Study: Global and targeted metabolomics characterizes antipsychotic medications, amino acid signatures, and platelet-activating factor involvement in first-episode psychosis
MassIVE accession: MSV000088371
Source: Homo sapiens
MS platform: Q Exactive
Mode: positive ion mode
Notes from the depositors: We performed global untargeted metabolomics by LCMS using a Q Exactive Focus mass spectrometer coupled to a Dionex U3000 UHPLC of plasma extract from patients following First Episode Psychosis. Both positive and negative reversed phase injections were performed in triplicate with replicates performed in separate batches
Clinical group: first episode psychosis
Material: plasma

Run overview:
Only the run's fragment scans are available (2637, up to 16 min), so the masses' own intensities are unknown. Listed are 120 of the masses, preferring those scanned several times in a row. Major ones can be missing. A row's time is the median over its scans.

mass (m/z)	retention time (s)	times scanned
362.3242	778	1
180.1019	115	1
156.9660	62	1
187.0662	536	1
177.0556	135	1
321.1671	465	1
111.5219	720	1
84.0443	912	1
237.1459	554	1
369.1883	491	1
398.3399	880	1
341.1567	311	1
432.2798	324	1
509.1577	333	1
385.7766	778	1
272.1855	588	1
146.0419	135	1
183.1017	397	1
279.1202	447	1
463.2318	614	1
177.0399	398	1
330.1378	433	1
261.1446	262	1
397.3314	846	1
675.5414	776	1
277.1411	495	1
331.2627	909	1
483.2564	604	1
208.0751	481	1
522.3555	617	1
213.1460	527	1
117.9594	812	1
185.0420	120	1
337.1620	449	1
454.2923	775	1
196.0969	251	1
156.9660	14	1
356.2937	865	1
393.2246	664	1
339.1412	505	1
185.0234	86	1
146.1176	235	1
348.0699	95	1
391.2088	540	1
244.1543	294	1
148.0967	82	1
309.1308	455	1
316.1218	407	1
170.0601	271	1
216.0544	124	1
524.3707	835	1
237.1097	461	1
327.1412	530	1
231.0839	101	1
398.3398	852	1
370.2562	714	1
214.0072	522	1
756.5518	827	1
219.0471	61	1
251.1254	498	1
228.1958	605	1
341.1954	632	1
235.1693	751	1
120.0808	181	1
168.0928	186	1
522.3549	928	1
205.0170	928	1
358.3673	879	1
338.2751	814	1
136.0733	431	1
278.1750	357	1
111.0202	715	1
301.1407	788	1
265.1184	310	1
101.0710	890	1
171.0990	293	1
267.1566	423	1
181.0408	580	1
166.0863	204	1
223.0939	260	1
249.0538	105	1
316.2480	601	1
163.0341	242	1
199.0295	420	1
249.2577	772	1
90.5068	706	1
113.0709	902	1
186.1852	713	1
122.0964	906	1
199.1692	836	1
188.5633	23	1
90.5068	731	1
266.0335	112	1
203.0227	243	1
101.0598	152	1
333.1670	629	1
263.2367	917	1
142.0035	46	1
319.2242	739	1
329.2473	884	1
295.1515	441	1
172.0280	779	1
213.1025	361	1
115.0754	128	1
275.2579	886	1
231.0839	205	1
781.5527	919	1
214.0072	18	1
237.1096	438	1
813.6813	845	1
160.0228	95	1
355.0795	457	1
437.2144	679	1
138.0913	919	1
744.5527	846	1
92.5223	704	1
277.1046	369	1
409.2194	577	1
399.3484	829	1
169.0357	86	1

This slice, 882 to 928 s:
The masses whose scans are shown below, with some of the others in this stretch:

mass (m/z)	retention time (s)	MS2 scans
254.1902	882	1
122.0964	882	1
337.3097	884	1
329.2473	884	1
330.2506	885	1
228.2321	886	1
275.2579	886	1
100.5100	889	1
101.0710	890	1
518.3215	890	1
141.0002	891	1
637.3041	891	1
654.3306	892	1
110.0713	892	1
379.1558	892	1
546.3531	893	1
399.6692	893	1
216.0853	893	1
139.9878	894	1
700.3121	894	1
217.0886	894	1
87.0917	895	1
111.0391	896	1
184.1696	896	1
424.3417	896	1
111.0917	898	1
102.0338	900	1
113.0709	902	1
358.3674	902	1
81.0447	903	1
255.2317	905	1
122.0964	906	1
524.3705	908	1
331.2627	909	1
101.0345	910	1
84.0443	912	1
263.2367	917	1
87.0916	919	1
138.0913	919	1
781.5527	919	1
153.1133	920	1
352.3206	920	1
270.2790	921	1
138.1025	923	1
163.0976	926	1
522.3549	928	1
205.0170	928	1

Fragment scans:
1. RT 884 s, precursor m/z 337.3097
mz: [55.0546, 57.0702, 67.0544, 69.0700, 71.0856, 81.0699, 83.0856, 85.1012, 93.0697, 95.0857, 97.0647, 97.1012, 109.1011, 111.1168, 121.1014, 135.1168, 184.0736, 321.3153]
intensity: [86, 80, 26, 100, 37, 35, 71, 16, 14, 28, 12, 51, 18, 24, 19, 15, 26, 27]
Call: The ion is C22H41O2+. Estimated probability 0.97.
Annotated peaks:
55.0546: C4H7+
57.0702: C4H9+
67.0544: C5H7+
69.0700: C5H9+
71.0856: C5H11+
81.0699: C6H9+
83.0856: C6H11+
85.1012: C6H13+
93.0697: C7H9+
95.0857: C7H11+
97.0647: C6H9O+
97.1012: C7H13+
109.1011: C8H13+
111.1168: C8H15+
121.1014: C9H13+
135.1168: C10H15+

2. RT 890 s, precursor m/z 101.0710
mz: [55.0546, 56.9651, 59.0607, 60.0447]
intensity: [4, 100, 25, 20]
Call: The ion is C4H9N2O+. Much of the strong signal is not assigned to this ion.

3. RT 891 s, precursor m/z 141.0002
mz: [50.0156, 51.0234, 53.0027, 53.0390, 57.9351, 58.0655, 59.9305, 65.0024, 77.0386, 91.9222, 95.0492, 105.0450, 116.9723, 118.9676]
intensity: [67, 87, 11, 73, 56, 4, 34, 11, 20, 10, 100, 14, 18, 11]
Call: The ion is C6H5O2S+. Estimated probability 0.99. Likely class: Benzene and substituted derivatives.
Annotated peaks:
50.0156: C4H2+•
51.0234: C4H3+ (loss of C2H2O2S)
53.0027: C3HO+ (loss of C3H4OS)
53.0390: C4H5+ (loss of C2O2S)
65.0024: C4HO+ (loss of C2H4OS)
77.0386: C6H5+ (loss of O2S)

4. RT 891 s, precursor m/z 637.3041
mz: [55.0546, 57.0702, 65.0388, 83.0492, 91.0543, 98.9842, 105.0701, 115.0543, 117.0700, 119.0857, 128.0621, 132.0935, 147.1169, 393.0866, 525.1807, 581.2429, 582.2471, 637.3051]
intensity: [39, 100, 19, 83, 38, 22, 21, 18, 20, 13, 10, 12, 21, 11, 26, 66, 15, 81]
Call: Tentatively CC(C)(C)c1ccc(OP2(=O)OCC3(CO2)COP(=O)(Oc2ccc(C(C)(C)C)cc2C(C)(C)C)OC3)c(C(C)(C)C)c1 (C33H50O8P2, [M+H]+). Estimated probability 0.68.
Annotated peaks:
55.0546: C4H7+
57.0702: C4H9+
65.0388: C5H5+
83.0492: C5H7O+
91.0543: C7H7+
98.9842: H4O4P+
105.0701: C8H9+
115.0543: C9H7+
117.0700: C9H9+
119.0857: C9H11+
132.0935: C10H12+•
147.1169: C11H15+
393.0866: C15H23O8P2+
525.1807: C25H35O8P2+
581.2429: C29H43O8P2+ (loss of C4H8)
637.3051: C33H51O8P2+ precursor
Possible structures for C33H50O8P2 [M+H]+ (probability):
CC(C)(C)c1ccc(OP2(=O)OCC3(CO2)COP(=O)(Oc2ccc(C(C)(C)C)cc2C(C)(C)C)OC3)c(C(C)(C)C)c1 (68%)
not listed (32%)

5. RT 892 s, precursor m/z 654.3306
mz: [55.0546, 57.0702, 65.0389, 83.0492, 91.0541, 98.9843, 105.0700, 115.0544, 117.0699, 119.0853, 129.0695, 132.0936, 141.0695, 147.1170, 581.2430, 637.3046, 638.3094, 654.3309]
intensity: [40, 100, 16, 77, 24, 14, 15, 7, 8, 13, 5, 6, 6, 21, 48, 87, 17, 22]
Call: Comes out with scan 4, and the two masses fit one molecule, C33H50O8P2, as [M+H]+ there and [M+NH4]+ here. Tentatively CC(C)(C)c1ccc(OP2(=O)OCC3(CO2)COP(=O)(Oc2ccc(C(C)(C)C)cc2C(C)(C)C)OC3)c(C(C)(C)C)c1 (C33H50O8P2, [M+NH4]+). Estimated probability 0.65.
Annotated peaks:
55.0546: C4H7+
57.0702: C4H9+
65.0389: C5H5+
83.0492: C5H7O+
91.0541: C7H7+
98.9843: H4O4P+
105.0700: C8H9+
115.0544: C9H7+
117.0699: C9H9+
119.0853: C9H11+
129.0695: C10H9+
141.0695: C11H9+
147.1170: C11H15+
581.2430: C29H43O8P2+ (loss of C4H11N)
637.3046: C33H51O8P2+ (loss of NH3)
654.3309: C33H54NO8P2+ precursor
Possible structures for C33H50O8P2 [M+NH4]+ (probability):
CC(C)(C)c1ccc(OP2(=O)OCC3(CO2)COP(=O)(Oc2ccc(C(C)(C)C)cc2C(C)(C)C)OC3)c(C(C)(C)C)c1 (65%)
not listed (35%)

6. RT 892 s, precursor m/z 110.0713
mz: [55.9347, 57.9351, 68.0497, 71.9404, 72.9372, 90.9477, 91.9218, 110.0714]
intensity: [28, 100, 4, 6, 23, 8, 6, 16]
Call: Reads as inorganic or metal-containing ion. This scan alone may not settle the call. Estimated probability 0.78.

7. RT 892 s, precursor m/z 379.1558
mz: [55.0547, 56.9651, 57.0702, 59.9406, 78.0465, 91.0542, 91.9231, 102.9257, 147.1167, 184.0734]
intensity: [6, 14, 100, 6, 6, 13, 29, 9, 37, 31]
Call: By mass alone: 147.1167 C11H15+, 91.0542 C7H7+, 57.0702 C4H9+, 55.0547 C4H7+. Candidate ion formulas, none certain: C23H23O5+, score 0.12.

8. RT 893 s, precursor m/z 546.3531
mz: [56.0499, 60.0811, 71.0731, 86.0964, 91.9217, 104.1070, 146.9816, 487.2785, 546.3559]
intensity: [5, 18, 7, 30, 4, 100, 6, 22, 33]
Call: Ion C26H54NNaO7P+, likely [M+Na]+ of C26H54NO7P; structure open. Estimated probability 0.99. Likely class: Glycerophospholipids.
Annotated peaks:
56.0499: C3H6N+
60.0811: C3H10N+
86.0964: C5H12N+
104.1070: C5H14NO+
146.9816: C2H5NaO4P+
487.2785: C23H45NaO7P+ (loss of C3H9N)
546.3559: C26H54NNaO7P+ precursor

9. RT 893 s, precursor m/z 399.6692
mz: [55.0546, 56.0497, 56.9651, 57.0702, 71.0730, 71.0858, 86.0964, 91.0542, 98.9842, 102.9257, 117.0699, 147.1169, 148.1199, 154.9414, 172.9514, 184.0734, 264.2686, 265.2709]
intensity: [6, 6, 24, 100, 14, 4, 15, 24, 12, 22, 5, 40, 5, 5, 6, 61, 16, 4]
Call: By mass alone: 147.1169 C11H15+, 117.0699 C9H9+, 91.0542 C7H7+, 86.0964 C5H12N+, 57.0702 C4H9+, 56.0497 C3H6N+, 55.0546 C4H7+.

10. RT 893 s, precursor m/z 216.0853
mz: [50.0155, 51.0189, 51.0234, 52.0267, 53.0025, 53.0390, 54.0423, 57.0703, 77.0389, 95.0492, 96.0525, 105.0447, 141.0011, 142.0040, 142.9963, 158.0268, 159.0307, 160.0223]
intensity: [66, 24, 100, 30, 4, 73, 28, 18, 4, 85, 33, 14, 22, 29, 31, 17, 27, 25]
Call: Neutral losses: C4H8 to 160.0223. By mass alone: 105.0447 C6H5N2+, 57.0703 C4H9+, 53.0390 C4H5+, 51.0234 C4H3+. Candidate ion formulas, none certain: C9H14NO5+, score 0.09.

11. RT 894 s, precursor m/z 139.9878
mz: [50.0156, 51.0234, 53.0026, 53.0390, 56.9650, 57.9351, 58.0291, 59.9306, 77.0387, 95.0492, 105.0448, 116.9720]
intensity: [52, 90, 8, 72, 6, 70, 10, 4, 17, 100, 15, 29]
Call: Unassigned.

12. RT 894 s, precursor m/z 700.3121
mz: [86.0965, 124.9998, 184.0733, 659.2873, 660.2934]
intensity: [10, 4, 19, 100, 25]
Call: By mass alone: 86.0965 C5H12N+. Candidate ion formulas, none certain: C40H46NO10+, score 0.25.

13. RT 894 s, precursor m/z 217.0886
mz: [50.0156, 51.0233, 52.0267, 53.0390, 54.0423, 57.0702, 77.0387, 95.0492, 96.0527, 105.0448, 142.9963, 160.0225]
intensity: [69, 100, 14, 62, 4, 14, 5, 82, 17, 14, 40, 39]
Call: By mass alone: 57.0702 C4H9+, 53.0390 C4H5+, 51.0233 C4H3+. Candidate ion formulas, none certain: C10H17O3S+, score 0.15.

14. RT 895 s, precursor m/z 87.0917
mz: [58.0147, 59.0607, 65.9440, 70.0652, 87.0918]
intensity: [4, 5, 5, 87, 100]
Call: Ion C4H11N2+, likely [M+H]+ of C4H10N2; structure open. Estimated probability 0.87.
Annotated peaks:
59.0607: C2H7N2+ (loss of C2H4)
70.0652: C4H8N+ (loss of NH3)
87.0918: C4H11N2+ precursor

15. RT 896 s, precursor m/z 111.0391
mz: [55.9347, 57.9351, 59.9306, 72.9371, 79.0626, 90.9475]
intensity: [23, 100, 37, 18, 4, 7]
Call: Reads as inorganic or metal-containing ion. Estimated probability 0.80.

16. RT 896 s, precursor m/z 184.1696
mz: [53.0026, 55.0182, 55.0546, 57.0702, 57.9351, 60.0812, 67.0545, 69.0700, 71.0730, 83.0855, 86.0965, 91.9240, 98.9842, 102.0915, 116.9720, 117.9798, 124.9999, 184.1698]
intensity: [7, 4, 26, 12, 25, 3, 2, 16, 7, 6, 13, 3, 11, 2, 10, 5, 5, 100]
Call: Tentative composition C11H22NO+. Estimated probability 0.71.
Annotated peaks:
53.0026: C3HO+
55.0182: C3H3O+
55.0546: C4H7+
57.0702: C4H9+
60.0812: C3H10N+
67.0545: C5H7+
69.0700: C5H9+
83.0855: C6H11+
86.0965: C5H12N+ (loss of C6H10O)
102.0915: C5H12NO+ (loss of C6H10)
184.1698: C11H22NO+ precursor

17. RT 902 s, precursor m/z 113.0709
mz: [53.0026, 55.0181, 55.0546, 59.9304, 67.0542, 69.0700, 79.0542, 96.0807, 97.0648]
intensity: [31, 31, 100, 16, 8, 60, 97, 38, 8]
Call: Ion C5H9N2O+, likely [M+H]+ of C5H8N2O; structure open.

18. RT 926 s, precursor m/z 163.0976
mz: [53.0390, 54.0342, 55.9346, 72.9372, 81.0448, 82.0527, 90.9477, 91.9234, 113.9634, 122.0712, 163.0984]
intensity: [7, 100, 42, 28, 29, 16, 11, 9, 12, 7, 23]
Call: The ion is C8H11N4+. Estimated probability 0.92.
Annotated peaks:
53.0390: C4H5+
54.0342: C3H4N+
81.0448: C4H5N2+ (loss of C4H6N2)
122.0712: C6H8N3+ (loss of C2H3N)
163.0984: C8H11N4+ precursor

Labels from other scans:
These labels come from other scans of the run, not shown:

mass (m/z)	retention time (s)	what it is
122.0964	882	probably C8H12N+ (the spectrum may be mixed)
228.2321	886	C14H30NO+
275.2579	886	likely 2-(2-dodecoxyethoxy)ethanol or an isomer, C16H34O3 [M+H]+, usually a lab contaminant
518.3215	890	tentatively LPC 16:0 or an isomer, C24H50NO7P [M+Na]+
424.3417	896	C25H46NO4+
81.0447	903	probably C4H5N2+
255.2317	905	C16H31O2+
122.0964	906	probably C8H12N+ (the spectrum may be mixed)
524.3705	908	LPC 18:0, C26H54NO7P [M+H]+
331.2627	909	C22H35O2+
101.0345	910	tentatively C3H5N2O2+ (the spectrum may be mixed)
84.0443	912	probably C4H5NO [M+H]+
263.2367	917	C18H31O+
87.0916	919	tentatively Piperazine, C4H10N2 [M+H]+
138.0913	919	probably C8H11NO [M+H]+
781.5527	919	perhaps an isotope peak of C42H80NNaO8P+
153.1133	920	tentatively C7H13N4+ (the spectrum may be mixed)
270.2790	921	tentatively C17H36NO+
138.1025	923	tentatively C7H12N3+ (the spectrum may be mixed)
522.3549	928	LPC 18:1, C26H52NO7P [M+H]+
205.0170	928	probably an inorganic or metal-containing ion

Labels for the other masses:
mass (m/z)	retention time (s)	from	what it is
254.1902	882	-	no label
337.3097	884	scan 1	C22H41O2+
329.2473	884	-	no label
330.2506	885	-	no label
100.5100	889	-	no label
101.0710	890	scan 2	probably C4H9N2O+ (the spectrum may be mixed)
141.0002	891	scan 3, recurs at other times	C6H5O2S+ (perhaps background, or a peak's tail)
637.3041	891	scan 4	tentatively CC(C)(C)c1ccc(OP2(=O)OCC3(CO2)COP(=O)(Oc2ccc(C(C)(C)C)cc2C(C)(C)C)OC3)c(C(C)(C)C)c1, C33H50O8P2 [M+H]+, usually a lab contaminant
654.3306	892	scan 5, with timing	probably [M+NH4]+ of the molecule that gives 637.3041 (C33H50O8P2), usually a lab contaminant
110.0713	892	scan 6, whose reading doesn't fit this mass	no label
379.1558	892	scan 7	no label
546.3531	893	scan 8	probably C26H54NO7P [M+Na]+
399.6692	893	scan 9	no label
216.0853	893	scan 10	no label
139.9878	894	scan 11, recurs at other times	no label (perhaps background, or a peak's tail)
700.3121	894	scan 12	no label
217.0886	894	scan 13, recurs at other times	no label (perhaps background, or a peak's tail)
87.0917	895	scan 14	probably C4H10N2 [M+H]+
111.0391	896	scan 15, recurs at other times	probably an inorganic or metal-containing ion (perhaps background, or a peak's tail)
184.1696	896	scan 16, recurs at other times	tentatively C11H22NO+ (perhaps background, or a peak's tail)
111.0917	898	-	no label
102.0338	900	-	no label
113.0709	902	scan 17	probably C5H8N2O [M+H]+
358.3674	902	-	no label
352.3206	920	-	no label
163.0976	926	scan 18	C8H11N4+

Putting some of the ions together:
- At 891 s, 2 masses probably come from one molecule, tentatively CC(C)(C)c1ccc(OP2(=O)OCC3(CO2)COP(=O)(Oc2ccc(C(C)(C)C)cc2C(C)(C)C)OC3)c(C(C)(C)C)c1 (C33H50O8P2), usually a lab contaminant: 637.3041 [M+H]+ and 654.3306 [M+NH4]+.